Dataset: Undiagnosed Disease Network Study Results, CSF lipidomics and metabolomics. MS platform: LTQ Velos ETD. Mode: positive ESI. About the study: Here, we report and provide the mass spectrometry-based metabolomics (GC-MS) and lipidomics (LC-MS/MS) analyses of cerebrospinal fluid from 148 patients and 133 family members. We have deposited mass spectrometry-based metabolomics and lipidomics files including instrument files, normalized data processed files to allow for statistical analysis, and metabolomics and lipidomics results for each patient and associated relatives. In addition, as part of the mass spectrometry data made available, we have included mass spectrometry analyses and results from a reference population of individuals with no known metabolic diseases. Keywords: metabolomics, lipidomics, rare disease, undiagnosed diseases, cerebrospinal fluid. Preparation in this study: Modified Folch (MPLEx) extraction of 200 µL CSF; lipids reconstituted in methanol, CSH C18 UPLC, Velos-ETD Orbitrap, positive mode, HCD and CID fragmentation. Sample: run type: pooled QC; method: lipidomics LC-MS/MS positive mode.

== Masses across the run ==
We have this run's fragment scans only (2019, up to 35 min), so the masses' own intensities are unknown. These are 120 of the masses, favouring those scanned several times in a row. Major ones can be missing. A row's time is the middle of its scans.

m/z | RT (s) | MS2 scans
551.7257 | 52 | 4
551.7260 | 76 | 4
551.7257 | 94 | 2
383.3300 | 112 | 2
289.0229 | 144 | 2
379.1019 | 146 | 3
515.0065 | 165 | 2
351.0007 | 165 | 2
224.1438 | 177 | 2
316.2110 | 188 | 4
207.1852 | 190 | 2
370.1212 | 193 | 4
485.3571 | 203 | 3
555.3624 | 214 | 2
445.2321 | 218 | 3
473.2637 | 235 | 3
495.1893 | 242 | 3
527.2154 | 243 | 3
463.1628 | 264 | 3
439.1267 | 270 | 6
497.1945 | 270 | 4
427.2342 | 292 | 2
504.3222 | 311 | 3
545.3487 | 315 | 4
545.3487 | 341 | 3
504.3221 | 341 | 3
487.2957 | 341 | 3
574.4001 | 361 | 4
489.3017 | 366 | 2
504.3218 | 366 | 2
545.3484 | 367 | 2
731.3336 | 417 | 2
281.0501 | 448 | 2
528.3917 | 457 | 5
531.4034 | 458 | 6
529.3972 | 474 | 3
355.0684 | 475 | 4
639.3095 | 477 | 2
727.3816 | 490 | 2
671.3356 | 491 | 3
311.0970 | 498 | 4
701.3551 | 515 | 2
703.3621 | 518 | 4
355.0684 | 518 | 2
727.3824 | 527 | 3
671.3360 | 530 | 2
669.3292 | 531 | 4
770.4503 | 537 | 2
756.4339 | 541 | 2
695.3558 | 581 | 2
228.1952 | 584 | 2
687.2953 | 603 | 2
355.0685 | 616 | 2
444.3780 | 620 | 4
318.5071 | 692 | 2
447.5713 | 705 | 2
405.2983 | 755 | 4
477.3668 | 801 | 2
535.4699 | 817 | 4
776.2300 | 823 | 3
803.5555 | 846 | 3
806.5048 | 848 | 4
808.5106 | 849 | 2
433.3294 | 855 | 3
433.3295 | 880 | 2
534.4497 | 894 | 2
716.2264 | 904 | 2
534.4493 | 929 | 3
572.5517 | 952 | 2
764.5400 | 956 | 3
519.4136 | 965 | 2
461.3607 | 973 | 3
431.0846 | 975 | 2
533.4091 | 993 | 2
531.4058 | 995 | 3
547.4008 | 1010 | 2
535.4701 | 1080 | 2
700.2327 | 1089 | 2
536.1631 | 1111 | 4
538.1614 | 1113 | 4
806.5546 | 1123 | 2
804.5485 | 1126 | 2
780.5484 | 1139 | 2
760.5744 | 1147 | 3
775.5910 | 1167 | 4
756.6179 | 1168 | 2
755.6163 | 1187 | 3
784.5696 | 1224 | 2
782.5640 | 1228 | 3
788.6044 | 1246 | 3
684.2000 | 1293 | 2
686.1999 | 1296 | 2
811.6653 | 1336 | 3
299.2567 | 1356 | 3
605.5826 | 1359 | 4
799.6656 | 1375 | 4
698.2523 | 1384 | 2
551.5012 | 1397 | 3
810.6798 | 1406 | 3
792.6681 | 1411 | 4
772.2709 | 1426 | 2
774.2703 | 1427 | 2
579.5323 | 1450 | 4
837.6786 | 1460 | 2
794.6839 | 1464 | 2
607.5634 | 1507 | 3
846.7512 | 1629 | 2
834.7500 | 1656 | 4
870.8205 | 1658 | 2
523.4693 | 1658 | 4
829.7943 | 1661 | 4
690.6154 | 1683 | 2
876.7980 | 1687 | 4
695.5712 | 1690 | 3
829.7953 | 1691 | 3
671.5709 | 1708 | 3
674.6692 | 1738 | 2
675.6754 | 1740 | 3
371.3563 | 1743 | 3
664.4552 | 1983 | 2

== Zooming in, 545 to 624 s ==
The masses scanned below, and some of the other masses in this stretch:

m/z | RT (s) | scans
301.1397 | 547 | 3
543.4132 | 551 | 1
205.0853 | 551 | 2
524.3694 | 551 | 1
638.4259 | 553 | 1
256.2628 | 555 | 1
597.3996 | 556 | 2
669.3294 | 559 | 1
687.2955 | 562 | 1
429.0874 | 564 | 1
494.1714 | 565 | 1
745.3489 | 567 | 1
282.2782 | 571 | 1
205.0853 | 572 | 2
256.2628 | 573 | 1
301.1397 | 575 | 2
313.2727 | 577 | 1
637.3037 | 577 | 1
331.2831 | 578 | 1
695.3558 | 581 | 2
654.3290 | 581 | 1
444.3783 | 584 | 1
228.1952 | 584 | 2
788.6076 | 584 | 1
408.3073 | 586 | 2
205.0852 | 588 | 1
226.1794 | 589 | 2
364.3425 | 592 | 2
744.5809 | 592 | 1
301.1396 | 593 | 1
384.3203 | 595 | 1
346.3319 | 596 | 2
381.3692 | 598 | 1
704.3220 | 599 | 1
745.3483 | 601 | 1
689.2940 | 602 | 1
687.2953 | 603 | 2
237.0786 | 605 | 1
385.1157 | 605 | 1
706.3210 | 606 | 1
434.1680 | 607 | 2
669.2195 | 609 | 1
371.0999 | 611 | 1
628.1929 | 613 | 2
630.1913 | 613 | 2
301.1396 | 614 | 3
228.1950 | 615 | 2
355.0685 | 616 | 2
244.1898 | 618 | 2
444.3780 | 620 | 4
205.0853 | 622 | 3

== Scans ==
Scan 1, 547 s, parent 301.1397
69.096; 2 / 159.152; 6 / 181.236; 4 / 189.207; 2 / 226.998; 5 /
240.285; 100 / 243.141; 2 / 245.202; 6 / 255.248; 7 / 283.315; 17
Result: Tentative composition C16H22NaO4+. This ion alone may not settle the call.

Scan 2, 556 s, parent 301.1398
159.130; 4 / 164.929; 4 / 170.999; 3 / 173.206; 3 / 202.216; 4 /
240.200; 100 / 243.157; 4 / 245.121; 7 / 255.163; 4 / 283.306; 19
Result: Ion formula C16H22NaO4+; adduct and structure open. This ion alone may not settle the call.

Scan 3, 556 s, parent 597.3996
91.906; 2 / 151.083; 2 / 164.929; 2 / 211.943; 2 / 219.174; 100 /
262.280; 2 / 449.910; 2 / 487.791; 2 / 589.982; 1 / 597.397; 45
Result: [M+NH4]+ of C34H49N3O5, probably Cn1c(=O)n(Cc2cc(C(C)(C)C)c(O)c(C(C)(C)C)c2)c(=O)n(Cc2cc(C(C)(C)C)c(O)c(C(C)(C)C)c2)c1=O. This ion alone may not settle the call.
Fragment ions:
- 219.174 = C15H23O+ from *Cc1cc(C(C)(C)C)c(O)c(C(C)(C)C)c1
- 597.397 = C34H53N4O5+ precursor

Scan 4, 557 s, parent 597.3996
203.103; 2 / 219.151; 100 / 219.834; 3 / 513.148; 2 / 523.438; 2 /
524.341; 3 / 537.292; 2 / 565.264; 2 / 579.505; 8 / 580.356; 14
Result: Tentative composition C34H53N4O5+. This ion alone may not settle the call. Much of the strong signal is not assigned to this ion.

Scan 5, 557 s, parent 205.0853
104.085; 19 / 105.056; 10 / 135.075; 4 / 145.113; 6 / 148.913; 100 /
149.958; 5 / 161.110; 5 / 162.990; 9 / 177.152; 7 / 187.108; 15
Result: Tentative composition C12H13O3+. This scan alone may not settle the call. Much of the strong signal is not assigned to this ion.

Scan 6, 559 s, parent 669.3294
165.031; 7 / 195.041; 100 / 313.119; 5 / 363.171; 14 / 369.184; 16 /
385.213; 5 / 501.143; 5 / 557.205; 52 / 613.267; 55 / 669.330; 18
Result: Precursor loses C4H8 to 613.267. Candidate ion formulas, none certain: C39H51NaO6P+, score 0.09. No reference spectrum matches.

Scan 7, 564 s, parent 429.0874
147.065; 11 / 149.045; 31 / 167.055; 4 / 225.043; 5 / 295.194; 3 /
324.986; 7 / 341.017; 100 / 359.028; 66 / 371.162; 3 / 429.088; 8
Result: Reads as siloxane background ion.

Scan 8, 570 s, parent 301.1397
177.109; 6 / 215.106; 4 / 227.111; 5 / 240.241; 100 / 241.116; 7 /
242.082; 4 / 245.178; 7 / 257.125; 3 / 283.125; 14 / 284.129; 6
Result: Ion formula C16H22NaO4+; adduct and structure open. This ion alone may not settle the call.

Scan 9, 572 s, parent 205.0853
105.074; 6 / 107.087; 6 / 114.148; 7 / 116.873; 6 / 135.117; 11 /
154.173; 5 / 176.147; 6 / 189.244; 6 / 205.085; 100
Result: Ion formula C12H13O3+; adduct and structure open. This scan alone may not settle the call.

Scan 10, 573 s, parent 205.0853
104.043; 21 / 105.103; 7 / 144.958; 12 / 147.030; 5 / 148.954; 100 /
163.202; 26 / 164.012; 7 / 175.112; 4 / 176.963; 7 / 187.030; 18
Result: Tentative composition C12H13O3+. This scan alone may not settle the call. Much of the strong signal is not assigned to this ion.

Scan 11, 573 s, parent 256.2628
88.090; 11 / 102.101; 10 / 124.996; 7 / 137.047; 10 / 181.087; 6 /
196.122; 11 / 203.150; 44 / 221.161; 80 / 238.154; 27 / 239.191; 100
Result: Tentative composition C16H34NO+. This scan alone may not settle the call. Much of the strong signal is not assigned to this ion.

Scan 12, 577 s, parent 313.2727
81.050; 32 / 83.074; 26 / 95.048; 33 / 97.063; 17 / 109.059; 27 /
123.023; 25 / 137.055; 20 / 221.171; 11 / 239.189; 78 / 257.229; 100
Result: Tentative composition C19H37O3+. This scan alone may not settle the call.

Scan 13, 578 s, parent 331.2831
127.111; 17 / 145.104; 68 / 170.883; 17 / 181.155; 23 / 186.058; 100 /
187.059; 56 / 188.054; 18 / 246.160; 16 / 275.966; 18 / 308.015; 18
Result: Tentative composition C19H39O4+. This scan alone may not settle the call.

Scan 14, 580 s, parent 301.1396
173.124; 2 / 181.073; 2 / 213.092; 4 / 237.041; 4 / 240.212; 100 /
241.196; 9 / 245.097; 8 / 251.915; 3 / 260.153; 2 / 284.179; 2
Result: Ion formula C16H22NaO4+; adduct and structure open. This ion alone may not settle the call.

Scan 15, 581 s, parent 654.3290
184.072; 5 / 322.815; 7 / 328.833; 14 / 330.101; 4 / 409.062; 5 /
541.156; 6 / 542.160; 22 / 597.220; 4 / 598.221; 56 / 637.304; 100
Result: Tentative composition C33H54NO8P2+. The call may need more than this one scan.
Fragment ions:
- 184.072 = C5H15NO4P+
- 330.101 = C14H22NO4P2+
- 637.304 = C33H51O8P2+
Candidates for C33H50O8P2 [M+NH4]+, with the chance of each:
- CC(C)(C)c1ccc(OP2(=O)OCC3(CO2)COP(=O)(Oc2ccc(C(C)(C)C)cc2C(C)(C)C)OC3)c(C(C)(C)C)c1, p=0.30
- something else, p=0.70

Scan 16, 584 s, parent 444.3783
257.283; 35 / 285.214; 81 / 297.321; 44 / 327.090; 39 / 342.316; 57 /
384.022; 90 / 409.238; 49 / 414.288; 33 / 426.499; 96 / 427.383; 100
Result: Tentative composition C24H50N3O4+. This scan alone may not settle the call. Much of the strong signal is not assigned to this ion.

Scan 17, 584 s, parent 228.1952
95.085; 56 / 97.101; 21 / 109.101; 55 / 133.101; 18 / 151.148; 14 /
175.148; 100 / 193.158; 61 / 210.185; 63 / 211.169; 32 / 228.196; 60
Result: Ion formula C13H26NO2+; adduct and structure open. Likely class: Fatty Acyls.
Fragment ions:
- 95.085 = C7H11+
- 97.101 = C7H13+
- 109.101 = C8H13+
- 133.101 = C10H13+
- 151.148 = C11H19+
- 175.148 = C13H19+
- 193.158 = C13H21O+
- 210.185 = C13H24NO+
- 211.169 = C13H23O2+
- 228.196 = C13H26NO2+ precursor

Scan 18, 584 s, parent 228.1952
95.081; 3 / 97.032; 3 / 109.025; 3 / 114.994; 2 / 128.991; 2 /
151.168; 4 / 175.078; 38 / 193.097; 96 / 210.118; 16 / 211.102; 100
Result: Ion formula C13H26NO2+; adduct and structure open. This scan alone may not settle the call. Much of the strong signal is not assigned to this ion.

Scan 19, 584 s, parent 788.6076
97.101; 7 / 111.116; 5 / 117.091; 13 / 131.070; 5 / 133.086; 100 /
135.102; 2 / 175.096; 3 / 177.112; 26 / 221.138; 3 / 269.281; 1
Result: Tentatively CCCCCCCCCCCCCCCCOCCOCCOCCOCCOCCOCCOCCOCCOCCOCCOCCOCCO or a related isomer (C40H82O13, [M+NH4]+). Likely class: Organooxygen compounds.
Fragment ions:
- 97.101 = C7H13+
- 111.116 = C8H15+
- 117.091 = C6H13O2+
- 131.070 = C6H11O3+
- 133.086 = C6H13O3+
- 177.112 = C8H17O4+

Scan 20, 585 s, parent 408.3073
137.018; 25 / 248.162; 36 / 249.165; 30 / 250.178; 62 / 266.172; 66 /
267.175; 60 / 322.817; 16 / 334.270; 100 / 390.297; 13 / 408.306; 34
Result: Tentative composition C22H43NNaO4+. This ion alone may not settle the call.
Fragment ions:
- 248.162 = C13H23NNaO2+
- 250.178 = C13H25NNaO2+
- 266.172 = C13H25NNaO3+
- 334.270 = C19H37NNaO2+
- 390.297 = C22H41NNaO3+
- 408.306 = C22H43NNaO4+ precursor

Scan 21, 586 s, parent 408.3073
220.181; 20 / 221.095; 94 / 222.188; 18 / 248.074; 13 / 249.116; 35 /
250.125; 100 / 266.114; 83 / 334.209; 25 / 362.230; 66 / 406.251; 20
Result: Tentative composition C22H43NNaO4+. This ion alone may not settle the call. Much of the strong signal is not assigned to this ion.

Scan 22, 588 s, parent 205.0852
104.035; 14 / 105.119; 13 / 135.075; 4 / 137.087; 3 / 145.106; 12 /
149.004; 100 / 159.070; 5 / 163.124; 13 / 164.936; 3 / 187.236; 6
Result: Tentative composition C12H13O3+. This scan alone may not settle the call. Much of the strong signal is not assigned to this ion.

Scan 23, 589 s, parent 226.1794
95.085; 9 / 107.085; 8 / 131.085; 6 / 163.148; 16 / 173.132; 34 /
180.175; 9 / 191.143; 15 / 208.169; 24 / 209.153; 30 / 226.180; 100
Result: Ion formula C13H24NO2+; adduct and structure open.
Fragment ions:
- 95.085 = C7H11+
- 107.085 = C8H11+
- 131.085 = C10H11+
- 163.148 = C12H19+
- 173.132 = C13H17+
- 180.175 = C12H22N+
- 191.143 = C13H19O+
- 208.169 = C13H22NO+
- 209.153 = C13H21O2+
- 226.180 = C13H24NO2+ precursor

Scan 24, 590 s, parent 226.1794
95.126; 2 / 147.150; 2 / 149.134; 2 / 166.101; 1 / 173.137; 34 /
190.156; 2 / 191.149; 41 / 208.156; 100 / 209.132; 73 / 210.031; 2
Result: Ion formula C13H24NO2+; adduct and structure open. This scan alone may not settle the call. Much of the strong signal is not assigned to this ion.

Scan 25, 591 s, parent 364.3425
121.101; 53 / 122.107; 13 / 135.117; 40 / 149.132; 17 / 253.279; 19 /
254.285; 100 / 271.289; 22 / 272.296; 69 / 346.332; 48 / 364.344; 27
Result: Precursor loses H2O to 346.332. Fragments with one fitting formula: 149.132 C11H17+, 135.117 C10H15+, 121.101 C9H13+. No formula scored well. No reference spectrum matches.

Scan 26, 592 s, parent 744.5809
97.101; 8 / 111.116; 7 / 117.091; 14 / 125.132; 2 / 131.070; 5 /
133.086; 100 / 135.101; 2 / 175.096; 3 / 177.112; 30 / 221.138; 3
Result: Tentatively CCCCCCCCCCCCCCCCOCCOCCOCCOCCOCCOCCOCCOCCOCCOCCOCCO or a related isomer (C38H78O12, [M+NH4]+). Likely class: Organooxygen compounds.
Fragment ions:
- 97.101 = C7H13+
- 111.116 = C8H15+
- 117.091 = C6H13O2+
- 131.070 = C6H11O3+
- 133.086 = C6H13O3+
- 177.112 = C8H17O4+

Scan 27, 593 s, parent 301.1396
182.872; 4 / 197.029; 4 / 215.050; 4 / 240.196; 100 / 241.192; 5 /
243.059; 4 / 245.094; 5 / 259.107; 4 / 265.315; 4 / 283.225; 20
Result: Tentative composition C16H22NaO4+. This scan alone may not settle the call.

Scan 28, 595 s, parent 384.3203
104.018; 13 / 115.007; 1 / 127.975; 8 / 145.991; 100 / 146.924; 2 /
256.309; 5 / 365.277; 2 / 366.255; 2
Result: Ion formula C21H42N3O3+; adduct and structure open. This scan alone may not settle the call.

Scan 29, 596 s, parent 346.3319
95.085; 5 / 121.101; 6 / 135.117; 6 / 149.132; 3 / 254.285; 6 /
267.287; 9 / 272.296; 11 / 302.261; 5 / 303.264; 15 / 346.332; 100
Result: Fragments with one fitting formula: 135.117 C10H15+, 121.101 C9H13+, 95.085 C7H11+. No formula scored well. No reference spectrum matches.

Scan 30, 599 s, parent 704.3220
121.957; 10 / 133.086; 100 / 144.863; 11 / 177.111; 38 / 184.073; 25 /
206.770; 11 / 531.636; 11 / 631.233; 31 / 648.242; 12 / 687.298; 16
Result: Precursor loses NH3 to 687.298. Fragments with one fitting formula: 133.086 C6H13O3+. No formula scored well. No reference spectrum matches.

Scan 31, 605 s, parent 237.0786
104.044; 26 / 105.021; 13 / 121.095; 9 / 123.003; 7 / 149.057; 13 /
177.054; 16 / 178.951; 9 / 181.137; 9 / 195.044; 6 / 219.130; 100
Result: Tentative composition C12H14ClN2O+. This scan alone may not settle the call. Much of the strong signal is not assigned to this ion.

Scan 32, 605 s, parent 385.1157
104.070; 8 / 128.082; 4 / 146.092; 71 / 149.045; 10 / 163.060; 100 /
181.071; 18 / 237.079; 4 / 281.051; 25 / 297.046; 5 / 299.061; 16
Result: Fragments with one fitting formula: 163.060 C6H11O5+, 149.045 C5H9O5+, 146.092 C5H12N3O2+, 104.070 C4H10NO2+. No formula scored well. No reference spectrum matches.

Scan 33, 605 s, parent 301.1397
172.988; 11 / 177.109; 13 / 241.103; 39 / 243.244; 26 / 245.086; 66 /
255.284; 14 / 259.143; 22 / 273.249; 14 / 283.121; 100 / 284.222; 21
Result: Tentative composition C16H22NaO4+. This scan alone may not settle the call.

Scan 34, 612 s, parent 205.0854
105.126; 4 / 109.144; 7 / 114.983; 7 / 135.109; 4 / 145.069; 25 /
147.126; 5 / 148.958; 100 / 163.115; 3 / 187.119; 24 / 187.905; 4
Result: Tentative composition C12H13O3+. This scan alone may not settle the call. Much of the strong signal is not assigned to this ion.

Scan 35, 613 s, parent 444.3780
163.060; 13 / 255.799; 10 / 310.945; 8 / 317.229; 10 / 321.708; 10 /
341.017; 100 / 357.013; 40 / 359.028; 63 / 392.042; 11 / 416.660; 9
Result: Reads as siloxane background ion.

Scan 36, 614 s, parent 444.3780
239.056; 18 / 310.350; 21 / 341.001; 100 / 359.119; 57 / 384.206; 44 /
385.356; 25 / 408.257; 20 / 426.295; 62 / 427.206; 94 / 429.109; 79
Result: Reads as siloxane background ion. This scan alone may not settle the call.

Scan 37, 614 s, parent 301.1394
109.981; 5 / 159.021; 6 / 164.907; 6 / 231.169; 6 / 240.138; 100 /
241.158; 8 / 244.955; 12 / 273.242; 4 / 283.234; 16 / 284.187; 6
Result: Tentative composition C16H22NaO4+. This ion alone may not settle the call.

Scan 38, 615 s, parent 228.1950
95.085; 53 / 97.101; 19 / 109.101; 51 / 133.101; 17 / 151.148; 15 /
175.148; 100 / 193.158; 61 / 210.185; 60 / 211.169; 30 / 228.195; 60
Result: Ion formula C13H26NO2+; adduct and structure open. Likely class: Fatty Acyls.
Fragment ions:
- 95.085 = C7H11+
- 97.101 = C7H13+
- 109.101 = C8H13+
- 133.101 = C10H13+
- 151.148 = C11H19+
- 175.148 = C13H19+
- 193.158 = C13H21O+
- 210.185 = C13H24NO+
- 211.169 = C13H23O2+
- 228.195 = C13H26NO2+ precursor

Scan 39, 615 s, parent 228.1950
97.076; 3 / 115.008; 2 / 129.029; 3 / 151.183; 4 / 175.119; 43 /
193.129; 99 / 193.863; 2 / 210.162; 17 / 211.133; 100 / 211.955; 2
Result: Ion formula C13H26NO2+; adduct and structure open. This scan alone may not settle the call. Much of the strong signal is not assigned to this ion.

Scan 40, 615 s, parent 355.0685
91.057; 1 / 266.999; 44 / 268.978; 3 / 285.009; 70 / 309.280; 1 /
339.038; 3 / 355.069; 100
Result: Reads as siloxane background ion.

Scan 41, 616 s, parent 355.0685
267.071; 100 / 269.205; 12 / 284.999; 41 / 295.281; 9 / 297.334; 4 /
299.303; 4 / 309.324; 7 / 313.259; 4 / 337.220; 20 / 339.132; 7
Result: Reads as siloxane background ion. This scan alone may not settle the call.

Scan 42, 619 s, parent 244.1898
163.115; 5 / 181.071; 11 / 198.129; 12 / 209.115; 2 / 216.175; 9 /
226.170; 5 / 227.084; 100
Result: Ion formula C13H26NO3+; adduct and structure open. This scan alone may not settle the call. Much of the strong signal is not assigned to this ion.

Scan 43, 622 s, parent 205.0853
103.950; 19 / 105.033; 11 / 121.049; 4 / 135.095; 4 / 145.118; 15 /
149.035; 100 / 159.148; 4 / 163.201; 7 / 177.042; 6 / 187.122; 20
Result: Tentative composition C12H13O3+. This scan alone may not settle the call. Much of the strong signal is not assigned to this ion.

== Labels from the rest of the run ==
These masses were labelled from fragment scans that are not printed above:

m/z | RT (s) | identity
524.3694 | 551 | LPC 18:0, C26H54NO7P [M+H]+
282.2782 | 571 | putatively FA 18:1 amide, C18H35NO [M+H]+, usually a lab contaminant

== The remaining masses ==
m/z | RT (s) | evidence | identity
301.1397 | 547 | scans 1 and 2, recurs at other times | tentatively C16H22NaO4+ (perhaps background, or a peak's tail)
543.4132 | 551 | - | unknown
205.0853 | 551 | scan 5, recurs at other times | tentatively C12H13O3+ (the spectrum may be mixed) (perhaps background, or a peak's tail)
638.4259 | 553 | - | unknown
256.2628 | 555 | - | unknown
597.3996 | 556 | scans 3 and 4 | likely Cn1c(=O)n(Cc2cc(C(C)(C)C)c(O)c(C(C)(C)C)c2)c(=O)n(Cc2cc(C(C)(C)C)c(O)c(C(C)(C)C)c2)c1=O, C34H49N3O5 [M+NH4]+, usually a lab contaminant
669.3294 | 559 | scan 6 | unknown
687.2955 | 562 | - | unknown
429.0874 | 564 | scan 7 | probably a siloxane background ion
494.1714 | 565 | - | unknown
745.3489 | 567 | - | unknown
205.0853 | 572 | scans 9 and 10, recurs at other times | probably C12H13O3+ (perhaps background, or a peak's tail)
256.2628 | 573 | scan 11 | tentatively C16H34NO+ (the spectrum may be mixed)
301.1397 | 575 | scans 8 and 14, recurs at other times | probably C16H22NaO4+ (perhaps background, or a peak's tail)
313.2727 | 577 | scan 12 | tentatively C19H37O3+
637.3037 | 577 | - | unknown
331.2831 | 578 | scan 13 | tentatively C19H39O4+
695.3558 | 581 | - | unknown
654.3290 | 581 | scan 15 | tentatively C33H54NO8P2+
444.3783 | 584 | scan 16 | tentatively C24H50N3O4+ (the spectrum may be mixed)
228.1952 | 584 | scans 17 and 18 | C13H26NO2+
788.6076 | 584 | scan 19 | tentatively CCCCCCCCCCCCCCCCOCCOCCOCCOCCOCCOCCOCCOCCOCCOCCOCCOCCO or an isomer, C40H82O13 [M+NH4]+, usually a lab contaminant
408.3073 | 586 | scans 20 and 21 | tentatively C22H43NNaO4+
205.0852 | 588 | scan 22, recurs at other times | tentatively C12H13O3+ (the spectrum may be mixed) (perhaps background, or a peak's tail)
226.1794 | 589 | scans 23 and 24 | C13H24NO2+
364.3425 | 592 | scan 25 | unknown
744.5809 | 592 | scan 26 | tentatively CCCCCCCCCCCCCCCCOCCOCCOCCOCCOCCOCCOCCOCCOCCOCCOCCO or an isomer, C38H78O12 [M+NH4]+, usually a lab contaminant
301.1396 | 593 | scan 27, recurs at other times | tentatively C16H22NaO4+ (perhaps background, or a peak's tail)
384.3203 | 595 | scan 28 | probably C21H42N3O3+
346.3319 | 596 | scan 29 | unknown
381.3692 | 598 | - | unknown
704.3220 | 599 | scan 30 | unknown
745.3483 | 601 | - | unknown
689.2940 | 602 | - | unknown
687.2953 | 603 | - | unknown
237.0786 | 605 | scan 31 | tentatively C12H14ClN2O+ (the spectrum may be mixed)
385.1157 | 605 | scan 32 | unknown
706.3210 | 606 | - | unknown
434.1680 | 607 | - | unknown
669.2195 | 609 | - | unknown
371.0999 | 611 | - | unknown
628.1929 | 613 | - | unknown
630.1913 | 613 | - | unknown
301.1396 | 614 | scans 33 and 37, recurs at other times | tentatively C16H22NaO4+ (perhaps background, or a peak's tail)
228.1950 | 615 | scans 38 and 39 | C13H26NO2+
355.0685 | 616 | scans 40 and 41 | probably a siloxane background ion
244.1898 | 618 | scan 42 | probably C13H26NO3+ (the spectrum may be mixed)
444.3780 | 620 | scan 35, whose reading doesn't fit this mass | unknown
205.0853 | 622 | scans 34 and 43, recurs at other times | tentatively C12H13O3+ (the spectrum may be mixed) (perhaps background, or a peak's tail)